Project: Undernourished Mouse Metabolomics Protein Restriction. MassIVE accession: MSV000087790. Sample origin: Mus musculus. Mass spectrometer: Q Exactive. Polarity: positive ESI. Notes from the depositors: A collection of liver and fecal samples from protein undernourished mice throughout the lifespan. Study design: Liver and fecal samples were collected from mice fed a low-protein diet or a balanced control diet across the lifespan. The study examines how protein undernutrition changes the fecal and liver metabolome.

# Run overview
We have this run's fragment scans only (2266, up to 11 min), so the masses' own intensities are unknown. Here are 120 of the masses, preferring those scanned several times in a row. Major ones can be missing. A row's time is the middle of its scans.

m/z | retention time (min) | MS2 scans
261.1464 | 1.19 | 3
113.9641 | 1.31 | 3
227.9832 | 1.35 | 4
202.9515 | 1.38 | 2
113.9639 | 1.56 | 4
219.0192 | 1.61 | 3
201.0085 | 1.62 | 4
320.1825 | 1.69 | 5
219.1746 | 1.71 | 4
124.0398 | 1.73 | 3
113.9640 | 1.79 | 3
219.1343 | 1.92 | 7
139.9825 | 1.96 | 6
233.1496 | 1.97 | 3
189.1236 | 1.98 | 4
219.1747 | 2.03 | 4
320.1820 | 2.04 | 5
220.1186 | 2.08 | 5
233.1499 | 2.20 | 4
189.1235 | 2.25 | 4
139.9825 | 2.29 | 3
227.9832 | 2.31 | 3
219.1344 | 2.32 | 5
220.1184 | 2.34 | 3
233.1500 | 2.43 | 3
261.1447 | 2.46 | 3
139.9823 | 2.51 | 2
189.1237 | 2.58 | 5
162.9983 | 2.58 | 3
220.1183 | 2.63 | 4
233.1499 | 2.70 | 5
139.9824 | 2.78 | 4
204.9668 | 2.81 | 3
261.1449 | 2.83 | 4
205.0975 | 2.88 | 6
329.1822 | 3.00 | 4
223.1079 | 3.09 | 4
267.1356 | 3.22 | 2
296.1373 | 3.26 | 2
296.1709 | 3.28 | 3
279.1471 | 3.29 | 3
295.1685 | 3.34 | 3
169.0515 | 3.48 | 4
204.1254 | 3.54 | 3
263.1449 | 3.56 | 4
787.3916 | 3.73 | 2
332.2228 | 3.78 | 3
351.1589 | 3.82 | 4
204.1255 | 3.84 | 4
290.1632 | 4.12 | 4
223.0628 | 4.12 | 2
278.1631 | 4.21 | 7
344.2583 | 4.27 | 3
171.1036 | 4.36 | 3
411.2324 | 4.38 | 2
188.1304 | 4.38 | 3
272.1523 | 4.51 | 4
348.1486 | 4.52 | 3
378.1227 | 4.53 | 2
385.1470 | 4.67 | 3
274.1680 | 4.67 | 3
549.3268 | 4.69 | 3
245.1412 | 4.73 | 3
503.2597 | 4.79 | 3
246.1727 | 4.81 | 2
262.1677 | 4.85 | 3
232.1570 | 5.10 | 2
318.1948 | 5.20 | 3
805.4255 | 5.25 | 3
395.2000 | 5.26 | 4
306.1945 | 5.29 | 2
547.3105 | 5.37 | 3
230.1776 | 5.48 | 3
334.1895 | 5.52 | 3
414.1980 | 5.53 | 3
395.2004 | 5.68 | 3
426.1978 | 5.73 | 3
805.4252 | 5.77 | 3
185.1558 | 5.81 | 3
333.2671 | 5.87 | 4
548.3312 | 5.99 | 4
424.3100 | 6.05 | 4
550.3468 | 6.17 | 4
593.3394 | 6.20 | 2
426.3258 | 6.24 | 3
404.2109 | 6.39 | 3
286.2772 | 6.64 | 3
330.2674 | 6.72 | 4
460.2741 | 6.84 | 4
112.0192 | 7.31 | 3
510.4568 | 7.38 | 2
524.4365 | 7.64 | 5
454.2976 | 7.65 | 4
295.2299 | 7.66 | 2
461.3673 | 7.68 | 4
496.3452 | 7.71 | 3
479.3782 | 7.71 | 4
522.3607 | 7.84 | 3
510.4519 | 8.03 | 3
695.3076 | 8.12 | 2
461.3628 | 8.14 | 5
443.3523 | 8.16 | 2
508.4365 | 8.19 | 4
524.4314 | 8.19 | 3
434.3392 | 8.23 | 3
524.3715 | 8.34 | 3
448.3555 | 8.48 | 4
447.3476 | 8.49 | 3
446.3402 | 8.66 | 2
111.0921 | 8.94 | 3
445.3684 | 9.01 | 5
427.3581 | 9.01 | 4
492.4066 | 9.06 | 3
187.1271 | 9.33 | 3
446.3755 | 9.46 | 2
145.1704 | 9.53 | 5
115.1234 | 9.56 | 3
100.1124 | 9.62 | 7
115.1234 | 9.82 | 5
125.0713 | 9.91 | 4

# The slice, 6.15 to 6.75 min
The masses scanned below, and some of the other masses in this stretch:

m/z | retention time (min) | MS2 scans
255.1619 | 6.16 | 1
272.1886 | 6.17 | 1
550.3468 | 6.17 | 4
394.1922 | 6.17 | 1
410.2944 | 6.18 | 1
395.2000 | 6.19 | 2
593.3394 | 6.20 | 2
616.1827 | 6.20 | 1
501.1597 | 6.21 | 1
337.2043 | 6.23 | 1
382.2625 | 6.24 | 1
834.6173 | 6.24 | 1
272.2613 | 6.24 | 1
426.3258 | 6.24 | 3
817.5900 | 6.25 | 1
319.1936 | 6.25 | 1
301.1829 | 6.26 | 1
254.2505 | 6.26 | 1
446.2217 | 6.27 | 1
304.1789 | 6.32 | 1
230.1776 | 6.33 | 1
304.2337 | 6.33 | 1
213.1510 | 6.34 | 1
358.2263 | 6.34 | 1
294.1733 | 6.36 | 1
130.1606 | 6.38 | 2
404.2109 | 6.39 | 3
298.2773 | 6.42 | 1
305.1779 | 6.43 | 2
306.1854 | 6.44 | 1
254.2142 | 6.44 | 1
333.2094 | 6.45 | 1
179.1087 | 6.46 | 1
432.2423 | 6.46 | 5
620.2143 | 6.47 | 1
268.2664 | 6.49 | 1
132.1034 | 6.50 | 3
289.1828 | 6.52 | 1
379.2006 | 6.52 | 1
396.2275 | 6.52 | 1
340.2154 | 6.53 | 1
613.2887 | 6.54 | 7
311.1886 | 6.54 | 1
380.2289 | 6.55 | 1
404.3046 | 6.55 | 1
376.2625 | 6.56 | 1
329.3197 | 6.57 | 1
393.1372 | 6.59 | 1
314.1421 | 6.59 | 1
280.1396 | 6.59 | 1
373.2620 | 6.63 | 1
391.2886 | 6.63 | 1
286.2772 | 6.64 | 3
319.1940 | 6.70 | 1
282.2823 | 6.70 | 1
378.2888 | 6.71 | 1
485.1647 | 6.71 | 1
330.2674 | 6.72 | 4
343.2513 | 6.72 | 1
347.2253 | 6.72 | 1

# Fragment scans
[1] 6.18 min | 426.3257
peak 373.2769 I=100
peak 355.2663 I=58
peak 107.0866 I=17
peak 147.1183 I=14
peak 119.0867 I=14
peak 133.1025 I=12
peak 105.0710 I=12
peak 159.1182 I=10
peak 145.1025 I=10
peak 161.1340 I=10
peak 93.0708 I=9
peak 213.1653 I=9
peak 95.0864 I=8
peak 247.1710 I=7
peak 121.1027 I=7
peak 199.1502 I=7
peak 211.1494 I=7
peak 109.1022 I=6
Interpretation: The ion is C24H44NO5+. This scan alone may not settle the call. Confidence 0.98.
Annotated peaks: 373.2769: C24H37O3+ loss of 2 H2O + NH3; 355.2663: C24H35O2+; 213.1653: C16H21+; 211.1494: C16H19+; 199.1502: C15H19+; 161.1340: C12H17+; 159.1182: C12H15+; 147.1183: C11H15+; 145.1025: C11H13+; 133.1025: C10H13+; 121.1027: C9H13+; 119.0867: C9H11+; 109.1022: C8H13+; 107.0866: C8H11+; 105.0710: C8H9+; 95.0864: C7H11+; 93.0708: C7H9+

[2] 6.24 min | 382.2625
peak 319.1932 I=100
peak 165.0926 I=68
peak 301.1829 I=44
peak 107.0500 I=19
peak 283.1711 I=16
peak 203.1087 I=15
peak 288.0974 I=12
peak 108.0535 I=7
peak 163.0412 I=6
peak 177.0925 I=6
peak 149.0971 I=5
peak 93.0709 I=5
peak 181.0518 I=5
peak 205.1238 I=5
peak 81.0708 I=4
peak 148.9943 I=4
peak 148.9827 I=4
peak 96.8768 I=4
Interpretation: Best ion formula, uncertain: C21H36NO5+. Confidence 0.77.
Annotated peaks: 319.1932: C19H27O4+; 301.1829: C19H25O3+; 283.1711: C19H23O2+; 205.1238: C13H17O2+; 203.1087: C13H15O2+; 181.0518: C9H9O4+; 177.0925: C11H13O2+; 165.0926: C10H13O2+; 163.0412: C9H7O3+; 149.0971: C10H13O+; 107.0500: C7H7O+; 93.0709: C7H9+; 81.0708: C6H9+

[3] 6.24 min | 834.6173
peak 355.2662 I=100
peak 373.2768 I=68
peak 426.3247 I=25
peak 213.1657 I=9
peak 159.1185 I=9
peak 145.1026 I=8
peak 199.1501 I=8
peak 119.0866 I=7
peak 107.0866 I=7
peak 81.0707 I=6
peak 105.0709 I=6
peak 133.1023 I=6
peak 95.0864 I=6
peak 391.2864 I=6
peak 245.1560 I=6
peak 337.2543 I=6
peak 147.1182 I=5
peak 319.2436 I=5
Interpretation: Tentatively cholic acid, CC(CCC(=O)O)C1CCC2C3C(O)CC4CC(O)CCC4(C)C3CC(O)C12C (C24H40O5, [2M+NH4]+). Confidence 0.51. Class: Steroids and steroid derivatives. Another ion of the same compound would help confirm this.
Annotated peaks: 426.3247: C24H44NO5+; 391.2864: C24H39O4+; 373.2768: C24H37O3+; 355.2662: C24H35O2+; 337.2543: C24H33O+; 319.2436: C24H31+; 245.1560: C16H21O2+; 213.1657: C16H21+; 199.1501: C15H19+; 159.1185: C12H15+; 147.1182: C11H15+; 145.1026: C11H13+; 133.1023: C10H13+; 119.0866: C9H11+; 107.0866: C8H11+; 105.0709: C8H9+; 95.0864: C7H11+; 81.0707: C6H9+

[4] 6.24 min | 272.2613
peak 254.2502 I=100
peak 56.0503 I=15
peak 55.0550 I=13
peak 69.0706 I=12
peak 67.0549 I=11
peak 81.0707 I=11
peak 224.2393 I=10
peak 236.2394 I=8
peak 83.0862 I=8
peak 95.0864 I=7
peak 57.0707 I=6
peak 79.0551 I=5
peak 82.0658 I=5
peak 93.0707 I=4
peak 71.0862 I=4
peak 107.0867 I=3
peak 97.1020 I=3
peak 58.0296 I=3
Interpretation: C16H34NO2+; most likely C16H33NO2 as [M+H]+. No structure assigned. This scan alone may not settle the call. Confidence 0.79.
Chance of each structure for C16H33NO2 [M+H]+: 3-dehydrohexadecasphinganine, CCCCCCCCCCCCCC(=O)C(N)CO: 0.10; CCCCCCCCCCC1CCC(O)C(CO)N1 (in silico): 0.05; 2-dodecyl-4-(hydroxymethyl)azetidin-3-ol, CCCCCCCCCCCCC1NC(CO)C1O: 0.04; other: 0.81
Annotated peaks: 254.2502: C16H32NO+ loss of H2O; 236.2394: C16H30N+ loss of 2 H2O; 224.2393: C15H30N+ loss of CH4O2; 95.0864: C7H11+; 93.0707: C7H9+; 83.0862: C6H11+; 82.0658: C5H8N+; 81.0707: C6H9+; 79.0551: C6H7+; 71.0862: C5H11+; 69.0706: C5H9+; 67.0549: C5H7+; 57.0707: C4H9+; 56.0503: C3H6N+; 55.0550: C4H7+

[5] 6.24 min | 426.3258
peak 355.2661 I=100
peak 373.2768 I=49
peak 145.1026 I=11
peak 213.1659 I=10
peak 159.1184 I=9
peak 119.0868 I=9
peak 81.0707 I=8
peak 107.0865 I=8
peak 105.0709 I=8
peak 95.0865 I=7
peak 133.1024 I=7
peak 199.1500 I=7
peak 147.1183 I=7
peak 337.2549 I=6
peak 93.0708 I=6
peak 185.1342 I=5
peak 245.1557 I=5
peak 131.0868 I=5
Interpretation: Elutes with scan 3, and together they fit one molecule, C24H40O5, as [2M+NH4]+ there and [M+NH4]+ here. [M+NH4]+ of C24H40O5: cholic acid, CC(CCC(=O)O)C1CCC2C3C(O)CC4CC(O)CCC4(C)C3CC(O)C12C, or an isomer much like it. Confidence 0.97. Class: Steroids and steroid derivatives.
Chance of each structure for C24H40O5 [M+NH4]+: cholic acid, CC(CCC(=O)O)C1CCC2C3C(O)CC4CC(O)CCC4(C)C3CC(O)C12C: 0.44; Muricholic acid, CC(CCC(=O)O)C1CCC2C3C(O)C(O)C4CC(O)CCC4(C)C3CCC12C: 0.10; CC(CCC(=O)O)C1C(O)CC2C3C(O)CC4CCCCC4(C)C3CC(O)C21C: 0.07; CC(CCC(=O)O)C1CC(O)C2C3CCC4CC(O)CCC4(C)C3C(O)CC12C: 0.05; 1,3,12-Trihydroxycholan-24-oic acid, CC(CCC(=O)O)C1CCC2C3CCC4CC(O)CC(O)C4(C)C3CC(O)C12C: 0.04; other: 0.30
Annotated peaks: 373.2768: C24H37O3+ loss of 2 H2O + NH3; 355.2661: C24H35O2+; 337.2549: C24H33O+; 213.1659: C16H21+; 199.1500: C15H19+; 185.1342: C14H17+; 159.1184: C12H15+; 147.1183: C11H15+; 145.1026: C11H13+; 133.1024: C10H13+; 131.0868: C10H11+; 119.0868: C9H11+; 107.0865: C8H11+; 105.0709: C8H9+; 95.0865: C7H11+; 93.0708: C7H9+; 81.0707: C6H9+

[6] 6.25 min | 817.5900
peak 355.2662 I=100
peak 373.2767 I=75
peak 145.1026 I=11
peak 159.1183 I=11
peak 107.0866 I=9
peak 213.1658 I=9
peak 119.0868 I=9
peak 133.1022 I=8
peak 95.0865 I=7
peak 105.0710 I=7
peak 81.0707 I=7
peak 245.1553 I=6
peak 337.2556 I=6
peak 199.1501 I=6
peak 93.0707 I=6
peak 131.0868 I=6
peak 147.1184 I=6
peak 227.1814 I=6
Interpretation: Elutes with scan 5, and together they fit one molecule, C24H40O5, as [M+NH4]+ there and [2M+H]+ here. So this ion is probably C48H81O10+.
Annotated peaks: 373.2767: C24H37O3+; 355.2662: C24H35O2+; 245.1553: C16H21O2+; 227.1814: C17H23+; 213.1658: C16H21+; 199.1501: C15H19+; 159.1183: C12H15+; 147.1184: C11H15+; 145.1026: C11H13+; 133.1022: C10H13+; 131.0868: C10H11+; 119.0868: C9H11+; 107.0866: C8H11+; 105.0710: C8H9+; 95.0865: C7H11+; 93.0707: C7H9+; 81.0707: C6H9+

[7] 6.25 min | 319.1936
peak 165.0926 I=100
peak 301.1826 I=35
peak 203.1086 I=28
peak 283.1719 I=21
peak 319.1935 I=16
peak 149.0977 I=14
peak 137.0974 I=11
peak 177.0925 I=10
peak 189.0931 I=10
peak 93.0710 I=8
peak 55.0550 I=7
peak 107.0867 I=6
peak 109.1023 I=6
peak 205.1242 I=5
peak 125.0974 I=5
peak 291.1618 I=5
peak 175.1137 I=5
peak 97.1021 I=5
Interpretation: C19H27O4+; most likely C19H26O4 as [M+H]+. No structure assigned. Confidence 0.86.
Chance of each structure for C19H26O4 [M+H]+: Cc1c(C)c2c(c(C)c1O)C=CC(C)(CCCC(C)C(=O)O)O2 (in silico): 0.12; other: 0.88
Annotated peaks: 319.1935: C19H27O4+ (precursor); 301.1826: C19H25O3+ loss of H2O; 291.1618: C17H23O4+ loss of C2H4; 283.1719: C19H23O2+ loss of 2 H2O; 205.1242: C13H17O2+; 203.1086: C13H15O2+; 189.0931: C12H13O2+; 177.0925: C11H13O2+; 175.1137: C12H15O+; 165.0926: C10H13O2+; 149.0977: C10H13O+; 137.0974: C9H13O+; 125.0974: C8H13O+; 109.1023: C8H13+; 107.0867: C8H11+; 97.1021: C7H13+; 93.0710: C7H9+; 55.0550: C4H7+

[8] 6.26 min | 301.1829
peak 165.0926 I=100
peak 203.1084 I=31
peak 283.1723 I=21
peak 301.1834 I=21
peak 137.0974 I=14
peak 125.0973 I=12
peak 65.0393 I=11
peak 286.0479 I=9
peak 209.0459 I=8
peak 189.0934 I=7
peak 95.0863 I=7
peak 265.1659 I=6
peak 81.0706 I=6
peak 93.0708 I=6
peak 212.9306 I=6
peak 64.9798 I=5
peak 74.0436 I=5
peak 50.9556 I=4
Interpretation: Comes out with scan 7, and the two masses fit one molecule, C19H26O4, as [M+H]+ there and [M+H-H2O]+ here. Going by this scan only: Formula candidates: C19H25O3+ 0.72; C16H29O3S+ 0.28. Under C19H25O3+: fragments: 283.1723 C19H23O2+, 203.1084 C13H15O2+, 189.0934 C12H13O2+, 165.0926 C10H13O2+, 137.0974 C9H13O+, 125.0973 C8H13O+, 95.0863 C7H11+, 93.0708 C7H9+, 81.0706 C6H9+, 65.0393 C5H5+. Losses from the precursor: H2O to 283.1723.

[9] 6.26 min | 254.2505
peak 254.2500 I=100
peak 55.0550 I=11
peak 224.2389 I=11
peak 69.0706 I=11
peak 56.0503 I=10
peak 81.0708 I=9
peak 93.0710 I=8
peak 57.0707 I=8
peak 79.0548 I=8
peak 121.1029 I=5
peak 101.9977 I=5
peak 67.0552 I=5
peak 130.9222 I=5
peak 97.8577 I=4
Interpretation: Comes out with scan 4, and together they fit one molecule, C16H33NO2, as [M+H]+ there and [M+H-H2O]+ here. The ion is then C16H32NO+.
Annotated peaks: 254.2500: C16H32NO+ (precursor); 224.2389: C15H30N+ loss of CH2O; 121.1029: C9H13+; 93.0710: C7H9+; 81.0708: C6H9+; 79.0548: C6H7+; 69.0706: C5H9+; 67.0552: C5H7+; 57.0707: C4H9+; 56.0503: C3H6N+; 55.0550: C4H7+

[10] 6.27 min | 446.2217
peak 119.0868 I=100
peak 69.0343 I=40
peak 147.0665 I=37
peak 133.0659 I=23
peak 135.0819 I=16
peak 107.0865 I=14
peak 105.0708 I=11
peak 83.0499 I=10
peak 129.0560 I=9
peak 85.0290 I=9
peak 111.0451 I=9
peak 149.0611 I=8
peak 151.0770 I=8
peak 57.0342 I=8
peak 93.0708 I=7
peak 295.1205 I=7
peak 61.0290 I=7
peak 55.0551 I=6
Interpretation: Formula candidates: C21H36NO7S+ 0.47; C24H32NO7+ 0.27; C17H36NO12+ 0.18. Small ions: 107.0865 C8H11+, 93.0708 C7H9+, 61.0290 C2H5O2+, 57.0342 C3H5O+, 55.0551 C4H7+.

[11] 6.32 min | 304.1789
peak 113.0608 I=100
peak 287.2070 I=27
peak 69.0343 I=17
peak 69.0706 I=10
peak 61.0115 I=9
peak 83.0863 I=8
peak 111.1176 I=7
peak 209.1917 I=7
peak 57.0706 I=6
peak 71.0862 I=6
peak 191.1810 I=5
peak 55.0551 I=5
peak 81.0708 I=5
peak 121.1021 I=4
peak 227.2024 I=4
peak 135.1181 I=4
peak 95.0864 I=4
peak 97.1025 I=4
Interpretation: Tentatively C=C(C)C(=O)OCCOCCOCCOC(=O)C(=C)C (C14H22O6, [M+NH4]+). Confidence 0.53.
Chance of each structure for C14H22O6 [M+NH4]+: C=C(C)C(=O)OCCOCCOCCOC(=O)C(=C)C: 0.53; other: 0.47
Annotated peaks: 121.1021: C9H13+; 113.0608: C6H9O2+; 111.1176: C8H15+; 83.0863: C6H11+; 81.0708: C6H9+; 71.0862: C5H11+; 69.0706: C5H9+; 69.0343: C4H5O+; 57.0706: C4H9+; 55.0551: C4H7+

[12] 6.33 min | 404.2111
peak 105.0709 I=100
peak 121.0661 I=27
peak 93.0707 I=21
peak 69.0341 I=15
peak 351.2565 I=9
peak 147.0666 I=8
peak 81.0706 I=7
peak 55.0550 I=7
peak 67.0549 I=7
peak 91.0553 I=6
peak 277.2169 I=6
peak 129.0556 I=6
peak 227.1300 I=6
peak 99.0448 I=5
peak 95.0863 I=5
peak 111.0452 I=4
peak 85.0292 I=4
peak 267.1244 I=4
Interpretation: Tentatively Prazobind, COc1cc2nc(N3CCN(C(=O)C4=CC5C=CC4CC5)CC3)nc(N)c2cc1OC or a related isomer (C23H27N5O3, [M+H-H2O]+). This scan alone may not settle the call. Confidence 0.67.
Chance of each structure for C23H27N5O3 [M+H-H2O]+: Prazobind, COc1cc2nc(N3CCN(C(=O)C4=CC5C=CC4CC5)CC3)nc(N)c2cc1OC: 0.30; other: 0.70
Annotated peaks: 267.1244: C15H15N4O+; 227.1300: C13H15N4+; 147.0666: C7H7N4+; 121.0661: C8H9O+; 111.0452: C6H7O2+; 105.0709: C8H9+; 99.0448: C5H7O2+; 95.0863: C7H11+; 93.0707: C7H9+; 91.0553: C7H7+; 85.0292: C4H5O2+; 81.0706: C6H9+; 69.0341: C4H5O+; 67.0549: C5H7+; 55.0550: C4H7+

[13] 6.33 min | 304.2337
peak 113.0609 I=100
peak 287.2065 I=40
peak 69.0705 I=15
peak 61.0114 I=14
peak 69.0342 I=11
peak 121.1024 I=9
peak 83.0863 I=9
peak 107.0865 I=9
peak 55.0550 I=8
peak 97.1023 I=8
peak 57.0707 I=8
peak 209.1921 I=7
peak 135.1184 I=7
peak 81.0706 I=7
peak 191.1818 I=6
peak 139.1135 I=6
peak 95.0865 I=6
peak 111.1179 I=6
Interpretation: Best ion formula, uncertain: C16H34NO2S+. This scan alone may not settle the call. Confidence 0.84.
Annotated peaks: 287.2065: C16H31O2S+ loss of NH3; 209.1921: C14H25O+; 191.1818: C14H23+; 139.1135: C9H15O+; 135.1184: C10H15+; 121.1024: C9H13+; 113.0609: C6H9O2+; 111.1179: C8H15+; 107.0865: C8H11+; 97.1023: C7H13+; 95.0865: C7H11+; 83.0863: C6H11+; 81.0706: C6H9+; 69.0705: C5H9+; 69.0342: C4H5O+; 61.0114: C2H5S+; 57.0707: C4H9+; 55.0550: C4H7+

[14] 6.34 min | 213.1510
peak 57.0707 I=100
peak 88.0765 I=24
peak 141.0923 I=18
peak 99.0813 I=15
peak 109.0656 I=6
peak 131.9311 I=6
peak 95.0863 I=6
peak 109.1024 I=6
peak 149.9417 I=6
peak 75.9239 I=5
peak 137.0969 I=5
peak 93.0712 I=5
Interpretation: The ion is C12H21O3+. Confidence 1.00.
Annotated peaks: 141.0923: C8H13O2+ loss of C4H8O; 137.0969: C9H13O+ loss of C3H8O2; 109.1024: C8H13+; 109.0656: C7H9O+; 99.0813: C6H11O+; 95.0863: C7H11+; 93.0712: C7H9+; 57.0707: C4H9+

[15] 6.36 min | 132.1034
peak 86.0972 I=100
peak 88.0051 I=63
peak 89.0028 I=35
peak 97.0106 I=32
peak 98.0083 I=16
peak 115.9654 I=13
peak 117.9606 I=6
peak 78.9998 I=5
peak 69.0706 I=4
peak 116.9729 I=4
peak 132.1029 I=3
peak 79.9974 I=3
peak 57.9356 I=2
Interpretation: Best ion formula, uncertain: C6H14NO2+. This scan alone may not settle the call. Much of the strong signal is not assigned to this ion.

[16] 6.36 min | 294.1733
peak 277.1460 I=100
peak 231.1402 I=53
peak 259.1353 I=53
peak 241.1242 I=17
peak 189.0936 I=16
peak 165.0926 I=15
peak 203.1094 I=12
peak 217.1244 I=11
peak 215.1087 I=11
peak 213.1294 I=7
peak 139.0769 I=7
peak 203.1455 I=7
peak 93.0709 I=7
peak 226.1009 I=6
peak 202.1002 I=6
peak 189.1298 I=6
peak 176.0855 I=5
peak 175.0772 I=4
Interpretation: C16H24NO4+; most likely C16H20O4 as [M+NH4]+. No structure assigned. This scan alone may not settle the call. Confidence 0.78.
Chance of each structure for C16H20O4 [M+NH4]+: CC1=C(C)C(=O)C(CCC2(C)CCC(=O)O2)=C(C)C1=O: 0.19; other: 0.81
Annotated peaks: 277.1460: C16H21O4+ loss of NH3; 259.1353: C16H19O3+ loss of H2O + NH3; 241.1242: C16H17O2+ loss of 2 H2O + NH3; 231.1402: C15H19O2+ loss of CH5NO2; 217.1244: C14H17O2+ loss of C2H7NO2; 215.1087: C14H15O2+; 213.1294: C15H17O+; 203.1455: C14H19O+ loss of C2H5NO3; 203.1094: C13H15O2+ loss of C3H9NO2; 189.1298: C13H17O+; 189.0936: C12H13O2+; 175.0772: C11H11O2+; 165.0926: C10H13O2+; 139.0769: C8H11O2+; 93.0709: C7H9+

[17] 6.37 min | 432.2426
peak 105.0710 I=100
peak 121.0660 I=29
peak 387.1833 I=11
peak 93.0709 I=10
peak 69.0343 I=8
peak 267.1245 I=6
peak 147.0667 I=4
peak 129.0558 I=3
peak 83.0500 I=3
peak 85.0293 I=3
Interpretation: C24H34NO6+; most likely C24H30O6 as [M+NH4]+. No structure assigned. This scan alone may not settle the call. Confidence 0.79.
Chance of each structure for C24H30O6 [M+NH4]+: Dimethyldibenzylidene sorbitol, Cc1ccc(C2OC3COC(c4ccc(C)c(C)c4)OC3C(C(O)CO)O2)cc1C: 0.09; Cc1ccc(C2OC3COC(c4ccc(C(C)C)cc4)OC3C(C(O)CO)O2)cc1 (in silico): 0.07; Cc1ccc(C2OC3COC(c4ccc(C)cc4C)OC3C(C(O)CO)O2)c(C)c1: 0.04; CCc1ccc(C2OC3COC(c4ccc(CC)cc4)OC3C(C(O)CO)O2)cc1: 0.03; other: 0.77
Annotated peaks: 387.1833: C22H27O6+ loss of C2H7N; 267.1245: C14H19O5+; 121.0660: C8H9O+; 105.0710: C8H9+; 93.0709: C7H9+; 69.0343: C4H5O+

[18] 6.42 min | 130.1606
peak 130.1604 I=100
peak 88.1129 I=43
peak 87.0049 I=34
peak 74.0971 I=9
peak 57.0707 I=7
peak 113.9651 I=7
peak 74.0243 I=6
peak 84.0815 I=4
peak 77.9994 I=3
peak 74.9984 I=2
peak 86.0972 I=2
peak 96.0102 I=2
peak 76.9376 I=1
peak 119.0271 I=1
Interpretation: The ion is C8H20N+. This scan alone may not settle the call. Confidence 0.97.
Annotated peaks: 130.1604: C8H20N+ (precursor); 88.1129: C5H14N+ loss of C3H6; 74.0971: C4H12N+ loss of C4H8; 57.0707: C4H9+ loss of C4H11N

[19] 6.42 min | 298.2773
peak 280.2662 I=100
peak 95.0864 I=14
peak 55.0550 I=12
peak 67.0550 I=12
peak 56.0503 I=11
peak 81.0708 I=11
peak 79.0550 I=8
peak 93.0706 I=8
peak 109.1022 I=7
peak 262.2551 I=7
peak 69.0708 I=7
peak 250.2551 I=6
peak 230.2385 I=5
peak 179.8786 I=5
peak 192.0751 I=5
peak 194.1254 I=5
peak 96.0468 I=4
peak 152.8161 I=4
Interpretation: Best ion formula, uncertain: C18H36NO2+. Another ion of the same compound would help confirm this. Confidence 0.64.
Annotated peaks: 280.2662: C18H34NO+ loss of H2O; 262.2551: C18H32N+ loss of 2 H2O; 250.2551: C17H32N+ loss of CH4O2; 109.1022: C8H13+; 95.0864: C7H11+; 93.0706: C7H9+; 81.0708: C6H9+; 79.0550: C6H7+; 69.0708: C5H9+; 67.0550: C5H7+; 56.0503: C3H6N+; 55.0550: C4H7+

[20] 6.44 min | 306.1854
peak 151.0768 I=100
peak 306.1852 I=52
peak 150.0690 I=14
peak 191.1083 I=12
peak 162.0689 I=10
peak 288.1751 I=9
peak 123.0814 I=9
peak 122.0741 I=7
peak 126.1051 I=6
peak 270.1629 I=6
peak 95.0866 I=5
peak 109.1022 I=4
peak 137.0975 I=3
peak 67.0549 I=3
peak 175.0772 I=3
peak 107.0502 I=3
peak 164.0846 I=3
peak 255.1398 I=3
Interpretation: Formula candidates: C13H28N3O3S+ 0.09.

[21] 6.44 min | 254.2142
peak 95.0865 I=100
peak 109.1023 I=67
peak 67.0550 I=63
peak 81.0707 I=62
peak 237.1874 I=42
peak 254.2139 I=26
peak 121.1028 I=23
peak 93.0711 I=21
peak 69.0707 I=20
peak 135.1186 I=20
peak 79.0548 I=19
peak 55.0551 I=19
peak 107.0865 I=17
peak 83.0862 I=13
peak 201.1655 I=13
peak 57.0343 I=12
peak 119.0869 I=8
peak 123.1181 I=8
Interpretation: Best ion formula, uncertain: C15H28NO2+. Possibly formed in the source. Confidence 0.60.
Annotated peaks: 254.2139: C15H28NO2+ (precursor); 237.1874: C15H25O2+ loss of NH3; 201.1655: C15H21+ loss of 2 H2O + NH3; 135.1186: C10H15+; 123.1181: C9H15+; 121.1028: C9H13+; 119.0869: C9H11+; 109.1023: C8H13+; 107.0865: C8H11+; 95.0865: C7H11+; 93.0711: C7H9+; 83.0862: C6H11+; 81.0707: C6H9+; 79.0548: C6H7+; 69.0707: C5H9+; 67.0550: C5H7+; 57.0343: C3H5O+; 55.0551: C4H7+

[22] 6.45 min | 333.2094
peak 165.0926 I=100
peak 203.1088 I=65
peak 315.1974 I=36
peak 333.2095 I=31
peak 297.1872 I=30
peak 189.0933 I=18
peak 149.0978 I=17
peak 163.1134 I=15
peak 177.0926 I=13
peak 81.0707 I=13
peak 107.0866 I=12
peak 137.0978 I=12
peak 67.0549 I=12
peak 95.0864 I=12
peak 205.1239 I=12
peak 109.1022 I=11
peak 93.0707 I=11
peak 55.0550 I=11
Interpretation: The ion is C20H29O4+. This scan alone may not settle the call. Confidence 0.95.
Annotated peaks: 333.2095: C20H29O4+ (precursor); 315.1974: C20H27O3+ loss of H2O; 297.1872: C20H25O2+ loss of 2 H2O; 205.1239: C13H17O2+; 203.1088: C13H15O2+; 189.0933: C12H13O2+; 177.0926: C11H13O2+; 165.0926: C10H13O2+; 163.1134: C11H15O+; 149.0978: C10H13O+; 137.0978: C9H13O+; 109.1022: C8H13+; 107.0866: C8H11+; 95.0864: C7H11+; 93.0707: C7H9+; 81.0707: C6H9+; 67.0549: C5H7+; 55.0550: C4H7+

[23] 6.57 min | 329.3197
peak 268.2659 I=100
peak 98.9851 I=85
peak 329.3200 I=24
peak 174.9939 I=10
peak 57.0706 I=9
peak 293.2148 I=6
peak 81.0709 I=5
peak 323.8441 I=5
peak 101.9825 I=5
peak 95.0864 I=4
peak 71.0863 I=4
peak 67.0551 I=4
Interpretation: Tentatively N,N-dimethyl-3-(tetradecanoylamino)propan-1-amine oxide, CCCCCCCCCCCCCC(=O)NCCC[N+](C)(C)[O-] or a related isomer (C19H40N2O2, [M+H]+). This scan alone may not settle the call. Confidence 0.61.
Annotated peaks: 329.3200: C19H41N2O2+ (precursor); 268.2659: C17H34NO+ loss of C2H7NO; 95.0864: C7H11+; 81.0709: C6H9+; 71.0863: C5H11+; 57.0706: C4H9+

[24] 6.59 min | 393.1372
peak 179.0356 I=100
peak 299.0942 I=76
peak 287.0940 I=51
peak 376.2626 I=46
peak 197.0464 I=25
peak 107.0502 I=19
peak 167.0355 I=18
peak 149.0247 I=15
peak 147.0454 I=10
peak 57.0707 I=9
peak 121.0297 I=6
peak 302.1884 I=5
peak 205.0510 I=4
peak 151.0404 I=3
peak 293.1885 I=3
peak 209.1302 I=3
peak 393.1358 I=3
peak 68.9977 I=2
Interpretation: C23H21O6+; most likely C23H20O6 as [M+H]+. No structure assigned. Confidence 0.97. Class: Diarylheptanoids.
Chance of each structure for C23H20O6 [M+H]+: COc1cc(O)c(Cc2ccccc2O)c(O)c1C(=O)C=Cc1ccc(O)cc1: 0.16; Methylphelligrin B, COc1cc(O)c2c(c1Cc1ccccc1O)OC(c1ccc(O)cc1)CC2=O: 0.12; methylphelligrin A, COc1cc2c(c(O)c1Cc1ccccc1O)C(=O)CC(c1ccc(O)cc1)O2: 0.07; COc1cc(O)c(Cc2ccccc2O)c2c1C(=O)CC(c1ccc(O)cc1)O2 (in silico): 0.04; other: 0.61
Annotated peaks: 393.1358: C23H21O6+ (precursor); 299.0942: C17H15O5+ loss of C6H6O; 287.0940: C16H15O5+; 197.0464: C9H9O5+; 179.0356: C9H7O4+; 167.0355: C8H7O4+; 149.0247: C8H5O3+; 147.0454: C9H7O2+; 121.0297: C7H5O2+; 107.0502: C7H7O+; 57.0707: C4H9+

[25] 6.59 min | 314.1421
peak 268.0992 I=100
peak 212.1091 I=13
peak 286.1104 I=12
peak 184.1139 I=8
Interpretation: [M+H]+ of C18H19NO4, probably Coumarin 314, CCOC(=O)c1cc2cc3c4c(c2oc1=O)CCCN4CCC3. This scan alone may not settle the call. Confidence 0.77.
Chance of each structure for C18H19NO4 [M+H]+: Coumarin 314, CCOC(=O)c1cc2cc3c4c(c2oc1=O)CCCN4CCC3: 0.77; other: 0.23
Annotated peaks: 286.1104: C16H16NO4+ loss of C2H4; 268.0992: C16H14NO3+ loss of C2H6O; 212.1091: C14H14NO+; 184.1139: C13H14N+

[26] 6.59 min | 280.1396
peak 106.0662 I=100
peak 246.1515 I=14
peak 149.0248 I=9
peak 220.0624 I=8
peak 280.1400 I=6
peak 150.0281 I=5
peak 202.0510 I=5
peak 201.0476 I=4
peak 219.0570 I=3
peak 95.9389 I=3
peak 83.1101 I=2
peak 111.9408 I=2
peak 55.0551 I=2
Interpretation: Formula candidates: C11H22NO7+ 0.45. Losses from the precursor: H2S to 246.1515.

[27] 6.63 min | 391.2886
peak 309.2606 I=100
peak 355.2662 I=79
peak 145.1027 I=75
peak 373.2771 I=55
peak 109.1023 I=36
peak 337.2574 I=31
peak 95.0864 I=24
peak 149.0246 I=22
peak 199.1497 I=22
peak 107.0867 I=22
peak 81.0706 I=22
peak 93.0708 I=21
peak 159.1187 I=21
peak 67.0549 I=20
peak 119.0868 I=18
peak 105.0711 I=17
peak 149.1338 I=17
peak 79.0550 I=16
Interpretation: C24H39O4+; most likely C24H38O4 as [M+H]+. No structure assigned. This scan alone may not settle the call. Confidence 0.87.
Annotated peaks: 373.2771: C24H37O3+ loss of H2O; 355.2662: C24H35O2+ loss of 2 H2O; 337.2574: C24H33O+ loss of 3 H2O; 309.2606: C23H33+; 199.1497: C15H19+; 159.1187: C12H15+; 149.1338: C11H17+; 149.0246: C8H5O3+; 145.1027: C11H13+; 119.0868: C9H11+; 109.1023: C8H13+; 107.0867: C8H11+; 105.0711: C8H9+; 95.0864: C7H11+; 93.0708: C7H9+; 81.0706: C6H9+; 79.0550: C6H7+; 67.0549: C5H7+

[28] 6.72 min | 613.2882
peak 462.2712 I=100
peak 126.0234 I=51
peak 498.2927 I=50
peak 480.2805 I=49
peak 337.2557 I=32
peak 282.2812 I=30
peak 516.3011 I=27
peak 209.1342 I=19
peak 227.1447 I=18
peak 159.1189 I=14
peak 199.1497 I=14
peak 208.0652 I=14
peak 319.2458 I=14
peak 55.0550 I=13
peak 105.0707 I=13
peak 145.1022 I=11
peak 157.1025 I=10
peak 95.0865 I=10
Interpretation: Tentatively 3-Sulfocholyltaurine, CC(CCC(=O)NCCS(=O)(=O)O)C1CCC2C3C(O)CC4CC(OS(=O)(=O)O)CCC4(C)C3CC(O)C12C or a related isomer (C26H45NO10S2, [M+NH4]+). Confidence 0.52.
Chance of each structure for C26H45NO10S2 [M+NH4]+: 3-Sulfocholyltaurine, CC(CCC(=O)NCCS(=O)(=O)O)C1CCC2C3C(O)CC4CC(OS(=O)(=O)O)CCC4(C)C3CC(O)C12C: 0.26; CC(CCC(=O)NCCS(=O)(=O)O)C1CCC2C3C(OS(=O)(=O)O)CC4CC(O)CCC4(C)C3CC(O)C12C: 0.16; other: 0.58
Annotated peaks: 516.3011: C26H46NO7S+ loss of H3NO3S; 498.2927: C23H48NO6S2+; 282.2812: C18H36NO+; 208.0652: C7H14NO4S+; 199.1497: C15H19+; 157.1025: C12H13+; 145.1022: C11H13+; 126.0234: C2H8NO3S+; 105.0707: C8H9+; 95.0865: C7H11+; 55.0550: C4H7+

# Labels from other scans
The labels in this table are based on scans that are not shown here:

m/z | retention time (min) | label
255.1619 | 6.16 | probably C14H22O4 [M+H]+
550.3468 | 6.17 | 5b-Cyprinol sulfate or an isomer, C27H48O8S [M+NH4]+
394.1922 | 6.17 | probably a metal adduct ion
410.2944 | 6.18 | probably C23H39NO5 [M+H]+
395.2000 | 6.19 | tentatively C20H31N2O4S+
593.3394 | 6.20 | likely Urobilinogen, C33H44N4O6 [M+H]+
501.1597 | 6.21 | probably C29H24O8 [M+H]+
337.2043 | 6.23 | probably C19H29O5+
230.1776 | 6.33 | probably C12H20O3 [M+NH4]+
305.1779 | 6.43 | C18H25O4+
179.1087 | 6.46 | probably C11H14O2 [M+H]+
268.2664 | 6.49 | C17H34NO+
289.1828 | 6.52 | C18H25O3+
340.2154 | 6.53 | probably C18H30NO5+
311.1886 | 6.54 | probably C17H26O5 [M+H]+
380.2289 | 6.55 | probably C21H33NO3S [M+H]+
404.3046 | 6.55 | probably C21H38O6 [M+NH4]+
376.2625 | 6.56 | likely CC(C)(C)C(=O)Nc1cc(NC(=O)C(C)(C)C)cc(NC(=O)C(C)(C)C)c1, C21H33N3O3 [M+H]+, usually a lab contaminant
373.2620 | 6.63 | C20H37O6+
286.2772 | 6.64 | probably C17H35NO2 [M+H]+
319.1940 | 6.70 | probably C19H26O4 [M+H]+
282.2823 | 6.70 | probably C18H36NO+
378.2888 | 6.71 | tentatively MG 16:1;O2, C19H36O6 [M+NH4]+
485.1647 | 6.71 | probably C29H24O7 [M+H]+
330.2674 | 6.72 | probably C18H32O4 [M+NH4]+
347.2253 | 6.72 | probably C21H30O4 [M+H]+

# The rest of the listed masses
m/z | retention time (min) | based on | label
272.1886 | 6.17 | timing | probably [M+NH4]+ of the molecule that gives 255.1619 (C14H22O4)
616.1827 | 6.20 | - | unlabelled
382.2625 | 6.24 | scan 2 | tentatively C21H36NO5+
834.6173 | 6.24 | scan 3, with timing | probably [2M+NH4]+ of the molecule that gives 426.3258 (cholic acid or an isomer)
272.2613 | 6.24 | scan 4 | probably C16H33NO2 [M+H]+
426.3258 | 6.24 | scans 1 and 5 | cholic acid or an isomer, C24H40O5 [M+NH4]+
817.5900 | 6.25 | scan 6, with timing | probably [2M+H]+ of the molecule that gives 426.3258 (cholic acid or an isomer)
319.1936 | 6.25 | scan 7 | probably C19H26O4 [M+H]+
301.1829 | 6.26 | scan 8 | unlabelled
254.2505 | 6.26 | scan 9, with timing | probably [M+H-H2O]+ of the molecule that gives 272.2613 (C16H33NO2)
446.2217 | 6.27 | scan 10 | unlabelled
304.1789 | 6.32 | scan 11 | tentatively C=C(C)C(=O)OCCOCCOCCOC(=O)C(=C)C, C14H22O6 [M+NH4]+, usually a lab contaminant
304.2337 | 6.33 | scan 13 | tentatively C16H34NO2S+
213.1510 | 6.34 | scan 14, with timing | probably [M+H]+ of the molecule that gives 230.1776 (C12H20O3)
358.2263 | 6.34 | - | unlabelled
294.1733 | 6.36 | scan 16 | probably C16H20O4 [M+NH4]+
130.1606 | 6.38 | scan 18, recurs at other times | probably C8H20N+ (perhaps background, or a peak's tail)
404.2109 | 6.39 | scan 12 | tentatively Prazobind or an isomer, C23H27N5O3 [M+H-H2O]+
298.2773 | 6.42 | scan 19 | tentatively C18H36NO2+
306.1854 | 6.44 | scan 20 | unlabelled
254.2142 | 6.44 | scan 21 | tentatively C15H28NO2+
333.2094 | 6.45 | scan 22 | probably C20H29O4+
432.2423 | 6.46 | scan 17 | probably C24H30O6 [M+NH4]+
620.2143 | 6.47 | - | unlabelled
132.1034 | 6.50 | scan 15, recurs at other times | tentatively C6H14NO2+ (the spectrum may be mixed) (perhaps background, or a peak's tail)
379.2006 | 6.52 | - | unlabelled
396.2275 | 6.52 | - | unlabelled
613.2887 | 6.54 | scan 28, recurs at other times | tentatively 3-Sulfocholyltaurine or an isomer, C26H45NO10S2 [M+NH4]+ (perhaps background, or a peak's tail)
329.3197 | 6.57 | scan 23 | tentatively N,N-dimethyl-3-(tetradecanoylamino)propan-1-amine oxide or an isomer, C19H40N2O2 [M+H]+, usually a lab contaminant
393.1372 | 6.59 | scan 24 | probably C23H20O6 [M+H]+
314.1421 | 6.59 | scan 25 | likely Coumarin 314, C18H19NO4 [M+H]+, usually a lab contaminant
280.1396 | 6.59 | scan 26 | unlabelled
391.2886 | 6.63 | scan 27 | probably C24H38O4 [M+H]+
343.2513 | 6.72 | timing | probably [M+H-H2O]+ of the molecule that gives 378.2888 (tentatively MG 16:1;O2)

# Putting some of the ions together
- At 6.16 min, 2 masses probably come from one molecule, C14H22O4: 255.1619 [M+H]+ and 272.1886 [M+NH4]+.
- At 6.24 min, 2 masses probably come from one molecule, C16H33NO2: 272.2613 [M+H]+ and 254.2505 [M+H-H2O]+.
- At 6.24 min, 3 masses probably come from one molecule, cholic acid or an isomer (C24H40O5): 426.3258 [M+NH4]+, 817.5900 [2M+H]+ and 834.6173 [2M+NH4]+.
- At 6.33 min, 2 masses probably come from one molecule, C12H20O3: 230.1776 [M+NH4]+ and 213.1510 [M+H]+.
- At 6.71 min, 2 masses probably come from one molecule, tentatively MG 16:1;O2 (C19H36O6): 378.2888 [M+NH4]+ and 343.2513 [M+H-H2O]+.